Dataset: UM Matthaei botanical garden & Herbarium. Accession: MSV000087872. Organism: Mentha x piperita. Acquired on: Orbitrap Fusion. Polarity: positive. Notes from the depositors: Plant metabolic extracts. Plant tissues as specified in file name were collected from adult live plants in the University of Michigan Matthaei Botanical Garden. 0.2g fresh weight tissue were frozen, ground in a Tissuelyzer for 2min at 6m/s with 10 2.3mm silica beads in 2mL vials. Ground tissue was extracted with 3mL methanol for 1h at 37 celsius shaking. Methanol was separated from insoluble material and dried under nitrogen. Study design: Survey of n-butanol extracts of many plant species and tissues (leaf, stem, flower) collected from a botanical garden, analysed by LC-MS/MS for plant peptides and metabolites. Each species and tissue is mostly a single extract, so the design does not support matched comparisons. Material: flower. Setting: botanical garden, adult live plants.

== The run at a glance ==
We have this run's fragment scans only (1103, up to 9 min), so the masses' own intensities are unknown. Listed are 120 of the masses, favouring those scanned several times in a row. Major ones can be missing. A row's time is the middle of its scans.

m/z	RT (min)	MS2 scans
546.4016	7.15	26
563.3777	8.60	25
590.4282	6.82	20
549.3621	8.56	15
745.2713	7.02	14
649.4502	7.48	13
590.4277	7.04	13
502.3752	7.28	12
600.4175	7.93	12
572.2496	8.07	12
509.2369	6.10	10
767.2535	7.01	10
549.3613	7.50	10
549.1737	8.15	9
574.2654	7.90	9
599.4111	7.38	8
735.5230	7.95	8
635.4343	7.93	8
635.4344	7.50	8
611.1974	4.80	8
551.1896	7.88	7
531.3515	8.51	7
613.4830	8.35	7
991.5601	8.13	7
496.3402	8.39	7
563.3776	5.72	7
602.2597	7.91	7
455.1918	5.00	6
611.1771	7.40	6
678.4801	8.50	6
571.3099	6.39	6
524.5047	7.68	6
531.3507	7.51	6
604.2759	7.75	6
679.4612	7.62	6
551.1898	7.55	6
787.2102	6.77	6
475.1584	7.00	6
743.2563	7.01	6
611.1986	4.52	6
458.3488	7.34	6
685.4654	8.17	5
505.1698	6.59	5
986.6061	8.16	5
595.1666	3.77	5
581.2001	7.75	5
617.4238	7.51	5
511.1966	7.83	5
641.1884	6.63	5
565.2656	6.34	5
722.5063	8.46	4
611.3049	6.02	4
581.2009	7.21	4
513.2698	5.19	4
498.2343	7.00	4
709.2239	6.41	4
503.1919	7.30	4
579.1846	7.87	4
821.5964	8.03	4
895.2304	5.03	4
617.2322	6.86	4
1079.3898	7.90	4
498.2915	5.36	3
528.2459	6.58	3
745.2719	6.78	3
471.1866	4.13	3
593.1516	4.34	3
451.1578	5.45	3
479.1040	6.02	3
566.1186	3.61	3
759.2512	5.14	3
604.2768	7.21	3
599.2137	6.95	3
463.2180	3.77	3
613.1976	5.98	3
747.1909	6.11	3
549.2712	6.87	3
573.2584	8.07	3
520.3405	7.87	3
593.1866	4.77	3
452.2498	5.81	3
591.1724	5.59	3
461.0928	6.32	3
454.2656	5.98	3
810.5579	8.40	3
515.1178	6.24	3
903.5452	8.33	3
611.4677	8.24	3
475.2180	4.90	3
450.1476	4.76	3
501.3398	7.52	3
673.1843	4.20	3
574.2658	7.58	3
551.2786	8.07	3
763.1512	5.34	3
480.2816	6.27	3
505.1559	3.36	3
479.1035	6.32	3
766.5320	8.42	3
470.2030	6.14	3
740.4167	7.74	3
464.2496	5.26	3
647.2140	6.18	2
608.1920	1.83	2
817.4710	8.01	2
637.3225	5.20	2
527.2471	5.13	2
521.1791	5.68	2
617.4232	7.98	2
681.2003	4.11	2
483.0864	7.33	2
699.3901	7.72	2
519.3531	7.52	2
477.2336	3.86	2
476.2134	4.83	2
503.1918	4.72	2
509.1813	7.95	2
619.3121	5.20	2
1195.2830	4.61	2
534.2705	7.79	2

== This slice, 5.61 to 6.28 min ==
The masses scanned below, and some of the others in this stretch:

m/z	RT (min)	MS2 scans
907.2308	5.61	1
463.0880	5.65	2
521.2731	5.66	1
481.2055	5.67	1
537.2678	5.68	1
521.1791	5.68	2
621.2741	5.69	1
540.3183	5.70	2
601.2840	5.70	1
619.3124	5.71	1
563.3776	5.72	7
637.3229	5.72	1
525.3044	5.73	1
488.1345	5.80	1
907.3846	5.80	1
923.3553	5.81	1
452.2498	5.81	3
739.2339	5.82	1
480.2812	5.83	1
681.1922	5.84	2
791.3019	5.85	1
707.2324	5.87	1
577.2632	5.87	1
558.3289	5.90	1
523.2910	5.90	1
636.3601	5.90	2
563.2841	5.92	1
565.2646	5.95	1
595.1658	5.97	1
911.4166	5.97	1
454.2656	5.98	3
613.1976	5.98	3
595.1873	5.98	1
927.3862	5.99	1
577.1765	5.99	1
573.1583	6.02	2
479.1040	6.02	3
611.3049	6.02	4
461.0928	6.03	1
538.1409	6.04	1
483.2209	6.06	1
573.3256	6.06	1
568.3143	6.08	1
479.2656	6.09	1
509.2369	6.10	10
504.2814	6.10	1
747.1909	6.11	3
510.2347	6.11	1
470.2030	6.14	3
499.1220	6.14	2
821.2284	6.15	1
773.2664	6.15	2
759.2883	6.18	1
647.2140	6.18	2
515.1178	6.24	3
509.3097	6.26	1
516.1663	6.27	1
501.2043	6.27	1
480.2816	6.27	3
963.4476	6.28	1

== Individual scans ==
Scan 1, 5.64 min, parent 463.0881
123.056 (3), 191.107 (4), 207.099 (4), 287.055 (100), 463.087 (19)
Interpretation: Tentatively Luteolin 7-glucuronide, O=C(O)C1OC(Oc2cc(O)c3c(=O)cc(-c4ccc(O)c(O)c4)oc3c2)C(O)C(O)C1O or a related isomer (C21H18O12, [M+H]+). Confidence 0.65. Class: Flavonoids.
Peak assignments:
- 463.087 = precursor
- 287.055 = C15H11O6+ loss of C6H8O6
Candidates, with the chance of each:
- 13% Luteolin 7-glucuronide, O=C(O)C1OC(Oc2cc(O)c3c(=O)cc(-c4ccc(O)c(O)c4)oc3c2)C(O)C(O)C1O as [M+H]+
- 13% Scutellarein-7-glucuronide, O=C(O)C1OC(Oc2cc3oc(-c4ccc(O)cc4)cc(=O)c3c(O)c2O)C(O)C(O)C1O as [M+H]+
- 8% O=C(O)C1OC(Oc2cc(O)c3cc(O)c(-c4ccc(O)c(O)c4)[o+]c3c2)C(O)C(O)C1O as [M]+
- 5% O=C(O)C1OC(Oc2cc3c(O)cc(O)cc3[o+]c2-c2ccc(O)c(O)c2)C(O)C(O)C1O as [M]+
- 61% other

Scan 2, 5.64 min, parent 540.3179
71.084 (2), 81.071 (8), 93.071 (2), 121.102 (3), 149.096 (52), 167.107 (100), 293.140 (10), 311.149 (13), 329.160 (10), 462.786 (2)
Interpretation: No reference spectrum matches. Tentative formulas, best first: C28H46NO9+ 0.53; C29H50NO4S2+ 0.10. Under C28H46NO9+: fragment formulas: 329.160 C16H25O7+, 311.149 C16H23O6+, 293.140 C16H21O5+, 167.107 C10H15O2+, 149.096 C10H13O+, 81.071 C6H9+.

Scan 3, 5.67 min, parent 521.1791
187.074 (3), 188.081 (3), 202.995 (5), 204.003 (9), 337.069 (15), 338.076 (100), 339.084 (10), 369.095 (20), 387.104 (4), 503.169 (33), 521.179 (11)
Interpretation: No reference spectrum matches. Tentative formulas, best first: C27H30NaO9+ 0.73. The first would be C27H30O9 as [M+Na]+. Under C27H30NaO9+: assigned ions: 503.169 C27H28NaO8+, 387.104 C18H20NaO8+, 369.095 C18H18NaO7+, 339.084 C17H16NaO6+, 337.069 C17H14NaO6+. Precursor loses H2O to 503.169.

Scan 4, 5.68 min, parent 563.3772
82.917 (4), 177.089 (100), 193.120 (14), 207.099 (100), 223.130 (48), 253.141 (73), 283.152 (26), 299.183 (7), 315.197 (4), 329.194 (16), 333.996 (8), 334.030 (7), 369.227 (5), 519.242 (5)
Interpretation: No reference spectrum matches. Tentative formulas, best first: C27H56NaO10+ 0.55. The first would be C27H56O10 as [M+Na]+. Under C27H56NaO10+: fragment formulas: 329.194 C15H30NaO6+, 299.183 C14H28NaO5+.

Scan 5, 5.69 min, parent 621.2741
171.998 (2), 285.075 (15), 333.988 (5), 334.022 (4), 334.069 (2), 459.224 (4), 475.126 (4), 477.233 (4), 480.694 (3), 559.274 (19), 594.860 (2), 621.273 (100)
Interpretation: Best ion formula, uncertain: C33H39N4O8+. What was isolated is the M+2 isotope of that ion. Confidence 0.55.

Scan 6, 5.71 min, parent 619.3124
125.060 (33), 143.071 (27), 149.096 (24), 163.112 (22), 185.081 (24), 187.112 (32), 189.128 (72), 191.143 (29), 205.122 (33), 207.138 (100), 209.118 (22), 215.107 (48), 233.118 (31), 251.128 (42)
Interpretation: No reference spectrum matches. Tentative formulas, best first: C33H47O11+ 0.62. The first would be C33H46O11 as [M+H]+. Under C33H47O11+: assigned product ions: 251.128 C14H19O4+, 233.118 C14H17O3+, 215.107 C14H15O2+, 209.118 C12H17O3+, 207.138 C13H19O2+, 205.122 C13H17O2+, 191.143 C13H19O+, 189.128 C13H17O+, 187.112 C13H15O+, 185.081 C9H13O4+, 163.112 C11H15O+, 149.096 C10H13O+, 143.071 C7H11O3+, 125.060 C7H9O2+.

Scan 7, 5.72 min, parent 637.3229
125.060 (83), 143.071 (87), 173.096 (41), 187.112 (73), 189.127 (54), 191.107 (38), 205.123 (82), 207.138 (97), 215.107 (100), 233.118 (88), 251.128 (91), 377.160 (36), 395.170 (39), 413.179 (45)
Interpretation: Best ion formula, uncertain: C33H49O12+. Another ion of the same compound would help confirm this. Confidence 0.58.
Peak assignments:
- 395.170 = C20H27O8+
- 377.160 = C20H25O7+
- 251.128 = C14H19O4+
- 233.118 = C14H17O3+
- 215.107 = C14H15O2+
- 207.138 = C13H19O2+
- 205.123 = C13H17O2+
- 191.107 = C12H15O2+
- 189.127 = C13H17O+
- 187.112 = C13H15O+
- 173.096 = C12H13O+
- 143.071 = C7H11O3+
- 125.060 = C7H9O2+

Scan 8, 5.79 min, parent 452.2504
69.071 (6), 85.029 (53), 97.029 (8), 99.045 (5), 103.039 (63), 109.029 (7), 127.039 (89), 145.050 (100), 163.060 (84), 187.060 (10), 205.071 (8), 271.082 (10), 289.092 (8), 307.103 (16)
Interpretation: Ion C20H38NO10+, likely [M+NH4]+ of C20H34O10; structure open. Confidence 0.99. Class: Saccharolipids.
Peak assignments:
- 307.103 = C12H19O9+ loss of C8H19NO
- 205.071 = C8H13O6+
- 187.060 = C8H11O5+
- 163.060 = C6H11O5+
- 145.050 = C6H9O4+
- 127.039 = C6H7O3+
- 109.029 = C6H5O2+
- 103.039 = C4H7O3+
- 99.045 = C5H7O2+
- 97.029 = C5H5O2+
- 85.029 = C4H5O2+
- 69.071 = C5H9+
Candidates for C20H34O10 [M+NH4]+, with the chance of each:
- 16% C=CC(CCCCC)OC1OC(COC(=O)CC(C)(O)CC(=O)O)C(O)C(O)C1O (in silico)
- 84% other

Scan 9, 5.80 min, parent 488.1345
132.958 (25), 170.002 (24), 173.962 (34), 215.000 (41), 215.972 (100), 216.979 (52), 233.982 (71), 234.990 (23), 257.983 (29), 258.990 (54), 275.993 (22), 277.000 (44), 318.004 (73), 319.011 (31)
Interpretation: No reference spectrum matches. Formula: undetermined.

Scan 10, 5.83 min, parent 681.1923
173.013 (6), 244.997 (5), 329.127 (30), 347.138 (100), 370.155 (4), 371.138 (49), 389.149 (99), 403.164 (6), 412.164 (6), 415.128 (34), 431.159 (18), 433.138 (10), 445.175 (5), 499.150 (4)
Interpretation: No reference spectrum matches. Tentative formulas, best first: C33H33N2O14+ 0.08.

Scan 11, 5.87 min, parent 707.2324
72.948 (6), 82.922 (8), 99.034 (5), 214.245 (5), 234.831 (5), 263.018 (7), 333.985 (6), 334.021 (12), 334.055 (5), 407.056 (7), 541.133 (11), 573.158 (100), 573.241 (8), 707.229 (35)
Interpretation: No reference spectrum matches. Tentative formulas, best first: C29H43N2O16S+ 0.42.

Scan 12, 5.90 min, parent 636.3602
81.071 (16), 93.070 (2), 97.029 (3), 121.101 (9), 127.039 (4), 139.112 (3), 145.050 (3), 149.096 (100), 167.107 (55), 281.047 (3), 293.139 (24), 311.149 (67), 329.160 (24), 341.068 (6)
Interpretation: Best ion formula, uncertain: C28H55NNaO13+. Another ion of the same compound would help confirm this. Confidence 0.77.
Peak assignments:
- 341.068 = C9H18NaO12+
- 329.160 = C16H25O7+
- 311.149 = C16H23O6+
- 293.139 = C16H21O5+
- 167.107 = C10H15O2+
- 149.096 = C10H13O+
- 127.039 = C6H7O3+
- 121.101 = C9H13+
- 81.071 = C6H9+

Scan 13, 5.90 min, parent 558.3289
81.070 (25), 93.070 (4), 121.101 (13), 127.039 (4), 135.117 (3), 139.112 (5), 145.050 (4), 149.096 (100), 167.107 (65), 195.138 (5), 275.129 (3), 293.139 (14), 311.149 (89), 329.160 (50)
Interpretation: Level 3: related to the [M+NH4]+ ion of Cuniloside, CC(C)(O)C1CC=C(C(=O)OCC2OC(OC(=O)C3=CCC(C(C)(C)O)CC3)C(O)C(O)C2O)CC1, with +C2H4 (+28.0313 Da). Likely C28H44O10, observed as [M+NH4]+. Treat the relationship as a lead only.
Peak assignments:
- 329.160 = C16H25O7+
- 311.149 = C16H23O6+
- 293.139 = C16H21O5+
- 275.129 = C16H19O4+
- 195.138 = C12H19O2+
- 167.107 = C10H15O2+
- 149.096 = C10H13O+
- 145.050 = C6H9O4+
- 139.112 = C9H15O+
- 135.117 = C10H15+
- 127.039 = C6H7O3+
- 121.101 = C9H13+
- 93.070 = C7H9+
- 81.070 = C6H9+

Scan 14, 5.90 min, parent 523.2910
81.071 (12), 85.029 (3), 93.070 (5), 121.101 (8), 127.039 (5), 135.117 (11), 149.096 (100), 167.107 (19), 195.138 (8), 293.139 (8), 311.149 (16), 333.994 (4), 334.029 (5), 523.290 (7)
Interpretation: Elutes with scan 13, and together they fit one molecule, C28H44O10, as [M+NH4]+ there and [M+H-H2O]+ here. So this ion is probably C28H43O9+.
Peak assignments:
- 523.290 = precursor
- 311.149 = C16H23O6+
- 293.139 = C16H21O5+
- 195.138 = C12H19O2+
- 167.107 = C10H15O2+
- 149.096 = C10H13O+
- 135.117 = C10H15+
- 127.039 = C6H7O3+
- 121.101 = C9H13+
- 93.070 = C7H9+
- 81.071 = C6H9+

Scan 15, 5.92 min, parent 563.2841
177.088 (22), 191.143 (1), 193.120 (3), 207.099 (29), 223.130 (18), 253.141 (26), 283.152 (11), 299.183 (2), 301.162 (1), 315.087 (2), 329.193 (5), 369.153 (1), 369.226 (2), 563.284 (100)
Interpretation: Comes out with scan 13, and together they fit one molecule, C28H44O10, as [M+NH4]+ there and [M+Na]+ here. Without that clue: The ion is C30H43O10+. This scan alone may not settle the call.

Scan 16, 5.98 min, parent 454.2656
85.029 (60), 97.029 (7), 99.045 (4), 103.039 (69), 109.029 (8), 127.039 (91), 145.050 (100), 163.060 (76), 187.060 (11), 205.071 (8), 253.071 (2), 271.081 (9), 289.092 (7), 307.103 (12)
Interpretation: Ion C20H40NO10+, likely [M+NH4]+ of C20H36O10; structure open. Confidence 0.99. Class: Saccharolipids.
Peak assignments:
- 205.071 = C8H13O6+
- 187.060 = C8H11O5+
- 163.060 = C6H11O5+
- 145.050 = C6H9O4+
- 127.039 = C6H7O3+
- 109.029 = C6H5O2+
- 103.039 = C4H7O3+
- 99.045 = C5H7O2+
- 97.029 = C5H5O2+
- 85.029 = C4H5O2+
Candidates for C20H36O10 [M+NH4]+, with the chance of each:
- 16% CCCCCC(CC)OC1OC(COC(=O)CC(C)(O)CC(=O)O)C(O)C(O)C1O
- 3% CCCCCCCCOC1OC(COC(=O)CC(C)(O)CC(=O)O)C(O)C(O)C1O (in silico)
- 81% other

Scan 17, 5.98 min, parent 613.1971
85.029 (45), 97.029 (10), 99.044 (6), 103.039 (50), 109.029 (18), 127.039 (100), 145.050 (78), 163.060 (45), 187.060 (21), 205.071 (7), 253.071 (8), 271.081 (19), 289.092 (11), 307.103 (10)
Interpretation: Ion C24H37O18+, likely [M+H]+ of C24H36O18; structure open. Confidence 0.74.
Peak assignments:
- 307.103 = C12H19O9+
- 289.092 = C12H17O8+
- 271.081 = C12H15O7+
- 253.071 = C12H13O6+
- 205.071 = C8H13O6+
- 187.060 = C8H11O5+
- 163.060 = C6H11O5+
- 145.050 = C6H9O4+
- 127.039 = C6H7O3+
- 109.029 = C6H5O2+
- 103.039 = C4H7O3+
- 99.044 = C5H7O2+
- 97.029 = C5H5O2+
- 85.029 = C4H5O2+

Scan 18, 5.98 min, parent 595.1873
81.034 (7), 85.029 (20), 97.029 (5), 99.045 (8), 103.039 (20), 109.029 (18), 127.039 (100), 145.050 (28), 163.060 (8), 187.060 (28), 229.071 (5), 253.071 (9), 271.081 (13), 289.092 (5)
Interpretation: Comes out with scan 17, and together they fit one molecule, C24H36O18, as [M+H]+ there and [M+H-H2O]+ here. The ion is then C24H35O17+.
Peak assignments:
- 289.092 = C12H17O8+
- 271.081 = C12H15O7+
- 253.071 = C12H13O6+
- 229.071 = C10H13O6+
- 187.060 = C8H11O5+
- 163.060 = C6H11O5+
- 145.050 = C6H9O4+
- 127.039 = C6H7O3+
- 109.029 = C6H5O2+
- 103.039 = C4H7O3+
- 99.045 = C5H7O2+
- 97.029 = C5H5O2+
- 85.029 = C4H5O2+
- 81.034 = C5H5O+

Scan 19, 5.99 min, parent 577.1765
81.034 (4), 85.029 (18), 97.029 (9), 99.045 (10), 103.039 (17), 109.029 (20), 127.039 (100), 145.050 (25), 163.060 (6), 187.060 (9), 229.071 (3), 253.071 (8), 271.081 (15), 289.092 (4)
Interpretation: Elutes with scan 17, and the two masses fit one molecule, C24H36O18, as [M+H]+ there and [M+H-2H2O]+ here. So this ion is probably C24H33O16+.
Peak assignments:
- 289.092 = C12H17O8+
- 271.081 = C12H15O7+
- 253.071 = C12H13O6+
- 187.060 = C8H11O5+
- 163.060 = C6H11O5+
- 145.050 = C6H9O4+
- 127.039 = C6H7O3+
- 109.029 = C6H5O2+
- 103.039 = C4H7O3+
- 99.045 = C5H7O2+
- 97.029 = C5H5O2+
- 85.029 = C4H5O2+
- 81.034 = C5H5O+

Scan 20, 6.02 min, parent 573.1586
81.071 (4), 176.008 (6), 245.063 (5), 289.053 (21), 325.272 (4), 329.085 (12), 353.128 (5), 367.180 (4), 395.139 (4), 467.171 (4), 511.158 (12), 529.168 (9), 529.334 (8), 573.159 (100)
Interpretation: Ion C26H30NaO13+, likely [M+Na]+ of C26H30O13; structure open. Confidence 0.96.
Peak assignments:
- 573.159 = precursor
- 529.168 = C25H30NaO11+ loss of CO2
- 511.158 = C25H28NaO10+ loss of CH2O3
- 329.085 = C12H18NaO9+
- 289.053 = C9H14NaO9+
- 245.063 = C8H14NaO7+
- 176.008 = C7H5NaO4+•
- 81.071 = C6H9+

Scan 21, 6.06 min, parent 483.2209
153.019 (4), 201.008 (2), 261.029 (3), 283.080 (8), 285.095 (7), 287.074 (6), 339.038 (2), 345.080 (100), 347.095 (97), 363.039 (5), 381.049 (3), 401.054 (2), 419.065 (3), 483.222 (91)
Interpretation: Ion C22H36NaO10+, likely [M+Na]+ of C22H36O10; structure open. Confidence 0.97.
Peak assignments:
- 483.222 = precursor
- 347.095 = C12H20NaO10+ loss of C10H16
- 345.080 = C12H18NaO10+ loss of C10H18
- 287.074 = C10H16NaO8+ loss of C12H20O2
- 285.095 = C11H18NaO7+ loss of C11H18O3
- 283.080 = C11H16NaO7+
- 153.019 = C7H5O4+

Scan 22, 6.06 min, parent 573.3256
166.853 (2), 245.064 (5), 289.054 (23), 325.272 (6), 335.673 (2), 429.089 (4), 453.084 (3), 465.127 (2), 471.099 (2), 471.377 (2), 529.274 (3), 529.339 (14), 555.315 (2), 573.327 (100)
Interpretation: Best ion formula, uncertain: C29H49O11+. This scan alone may not settle the call.

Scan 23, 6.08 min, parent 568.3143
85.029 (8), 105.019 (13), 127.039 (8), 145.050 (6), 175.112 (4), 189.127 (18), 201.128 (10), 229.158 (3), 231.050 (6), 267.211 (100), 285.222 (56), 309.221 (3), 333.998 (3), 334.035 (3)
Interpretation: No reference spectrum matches. Tentative formulas, best first: C29H46NO10+ 0.13. Small ions: 105.019 C3H5O4+, 85.029 C4H5O2+.

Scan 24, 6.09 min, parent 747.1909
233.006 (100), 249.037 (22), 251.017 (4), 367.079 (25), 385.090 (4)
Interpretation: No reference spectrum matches. Tentative formulas, best first: C31H40O19P+ 0.25; C36H36NaO16+ 0.08.

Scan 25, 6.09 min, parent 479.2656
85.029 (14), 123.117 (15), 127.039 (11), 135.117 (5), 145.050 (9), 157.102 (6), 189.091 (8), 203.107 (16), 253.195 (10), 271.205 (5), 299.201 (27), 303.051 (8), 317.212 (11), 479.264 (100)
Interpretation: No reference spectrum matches. Tentative formulas, best first: C26H39O8+ 0.24. Precursor loses C6H10O5 to 317.212. Small ions: 157.102 C12H13+, 135.117 C10H15+, 127.039 C6H7O3+, 123.117 C9H15+, 85.029 C4H5O2+.

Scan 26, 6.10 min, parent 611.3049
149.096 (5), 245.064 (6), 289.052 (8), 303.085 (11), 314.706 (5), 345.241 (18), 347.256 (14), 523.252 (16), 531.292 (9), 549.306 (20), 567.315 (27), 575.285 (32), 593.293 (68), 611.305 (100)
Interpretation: Ion C29H48NaO12+, likely [M+Na]+ of C29H48O12; structure open. Confidence 0.94. Class: Prenol lipids.
Peak assignments:
- 611.305 = precursor
- 593.293 = C29H46NaO11+ loss of H2O
- 567.315 = C28H48NaO10+ loss of CO2
- 549.306 = C28H46NaO9+ loss of CH2O3
- 531.292 = C28H44NaO8+ loss of CH4O4
- 523.252 = C25H40NaO10+ loss of C4H8O2
- 347.256 = C20H36NaO3+
- 345.241 = C20H34NaO3+
- 289.052 = C9H14NaO9+
- 245.064 = C8H14NaO7+
- 149.096 = C10H13O+

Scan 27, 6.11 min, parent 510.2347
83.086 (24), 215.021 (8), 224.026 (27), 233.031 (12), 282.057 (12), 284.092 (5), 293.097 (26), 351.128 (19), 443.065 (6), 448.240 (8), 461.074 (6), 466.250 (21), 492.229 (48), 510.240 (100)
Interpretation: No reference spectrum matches. Formula: undetermined. Small ions: 83.086 C6H11+.

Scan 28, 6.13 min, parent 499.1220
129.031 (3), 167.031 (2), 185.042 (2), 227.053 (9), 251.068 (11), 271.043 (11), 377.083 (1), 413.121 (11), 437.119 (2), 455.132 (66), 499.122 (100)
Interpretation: Ion C23H24NaO11+, likely [M+Na]+ of C23H24O11; structure open. Confidence 0.99.
Peak assignments:
- 499.122 = precursor
- 455.132 = C22H24NaO9+ loss of CO2
- 413.121 = C20H22NaO8+ loss of C3H2O3
- 271.043 = C9H12NaO8+
- 251.068 = C14H12NaO3+
- 227.053 = C8H12NaO6+
Candidates for C23H24O11 [M+Na]+, with the chance of each:
- 20% O=C(O)CC(=O)OCC1OC(Oc2ccccc2COC(=O)c2ccccc2)C(O)C(O)C1O (in silico)
- 80% other

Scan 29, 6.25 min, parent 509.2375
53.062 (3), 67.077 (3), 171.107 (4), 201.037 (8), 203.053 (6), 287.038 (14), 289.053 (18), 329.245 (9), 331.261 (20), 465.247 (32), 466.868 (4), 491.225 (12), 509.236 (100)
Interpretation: Best ion formula, uncertain: C24H38NaO10+. This scan alone may not settle the call. Confidence 0.77.
Peak assignments:
- 509.236 = precursor
- 491.225 = C24H36NaO9+ loss of H2O
- 465.247 = C23H38NaO8+ loss of CO2
- 331.261 = C20H36NaO2+ loss of C4H2O8
- 329.245 = C20H34NaO2+ loss of C4H4O8
- 289.053 = C9H14NaO9+
- 287.038 = C9H12NaO9+
- 203.053 = C6H12NaO6+
- 201.037 = C6H10NaO6+

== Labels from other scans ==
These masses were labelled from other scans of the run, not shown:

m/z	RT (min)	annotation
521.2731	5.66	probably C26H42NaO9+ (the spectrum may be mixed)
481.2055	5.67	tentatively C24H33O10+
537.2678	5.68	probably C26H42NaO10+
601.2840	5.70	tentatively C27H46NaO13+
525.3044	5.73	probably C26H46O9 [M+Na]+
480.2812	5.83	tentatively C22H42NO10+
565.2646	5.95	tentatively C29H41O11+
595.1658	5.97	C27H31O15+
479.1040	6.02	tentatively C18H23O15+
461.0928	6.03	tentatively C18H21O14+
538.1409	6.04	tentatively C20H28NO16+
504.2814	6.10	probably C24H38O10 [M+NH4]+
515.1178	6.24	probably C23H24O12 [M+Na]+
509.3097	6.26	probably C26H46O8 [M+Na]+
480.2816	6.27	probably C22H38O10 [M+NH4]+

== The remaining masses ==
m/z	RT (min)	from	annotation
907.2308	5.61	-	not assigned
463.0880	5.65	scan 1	tentatively Luteolin 7-glucuronide or an isomer, C21H18O12 [M+H]+
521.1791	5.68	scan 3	not assigned
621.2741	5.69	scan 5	perhaps an isotope peak of C33H39N4O8+
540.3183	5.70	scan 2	not assigned
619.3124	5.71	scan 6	not assigned
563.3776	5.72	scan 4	not assigned
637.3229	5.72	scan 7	tentatively C33H49O12+
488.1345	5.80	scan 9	not assigned
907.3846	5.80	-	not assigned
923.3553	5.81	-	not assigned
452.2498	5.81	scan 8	probably C20H34O10 [M+NH4]+
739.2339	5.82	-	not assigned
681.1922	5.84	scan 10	not assigned
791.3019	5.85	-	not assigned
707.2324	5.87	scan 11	not assigned
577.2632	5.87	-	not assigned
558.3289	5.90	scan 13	probably C28H44O10 [M+NH4]+
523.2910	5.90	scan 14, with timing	probably [M+H-H2O]+ of the molecule that gives 558.3289 (C28H44O10)
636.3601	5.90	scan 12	tentatively C28H55NNaO13+
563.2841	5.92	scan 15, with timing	probably C30H43O10+, though it may just be [M+Na]+ of the molecule that gives 558.3289 (C28H44O10)
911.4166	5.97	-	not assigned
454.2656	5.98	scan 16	probably C20H36O10 [M+NH4]+
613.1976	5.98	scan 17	probably C24H36O18 [M+H]+
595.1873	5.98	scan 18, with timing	probably [M+H-H2O]+ of the molecule that gives 613.1976 (C24H36O18)
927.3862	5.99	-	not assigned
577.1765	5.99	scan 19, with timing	probably [M+H-2H2O]+ of the molecule that gives 613.1976 (C24H36O18)
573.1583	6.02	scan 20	probably C26H30O13 [M+Na]+
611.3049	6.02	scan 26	probably C29H48O12 [M+Na]+
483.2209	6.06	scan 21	probably C22H36O10 [M+Na]+
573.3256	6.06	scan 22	tentatively C29H49O11+
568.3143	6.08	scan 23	not assigned
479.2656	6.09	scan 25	not assigned
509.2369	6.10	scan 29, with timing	probably [M+Na]+ of the molecule that gives 504.2814 (C24H38O10)
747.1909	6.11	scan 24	not assigned
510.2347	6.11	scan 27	not assigned
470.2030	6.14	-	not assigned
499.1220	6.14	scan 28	probably C23H24O11 [M+Na]+
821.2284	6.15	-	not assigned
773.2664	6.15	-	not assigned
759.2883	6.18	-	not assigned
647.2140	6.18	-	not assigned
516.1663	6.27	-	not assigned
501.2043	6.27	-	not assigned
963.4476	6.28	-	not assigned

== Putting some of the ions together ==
- At 5.90 min, 2 masses probably come from one molecule, C28H44O10: 558.3289 [M+NH4]+ and 523.2910 [M+H-H2O]+.
- At 5.98 min, 3 masses probably come from one molecule, C24H36O18: 613.1976 [M+H]+, 595.1873 [M+H-H2O]+ and 577.1765 [M+H-2H2O]+.
- At 6.10 min, 2 masses probably come from one molecule, C24H38O10: 504.2814 [M+NH4]+ and 509.2369 [M+Na]+.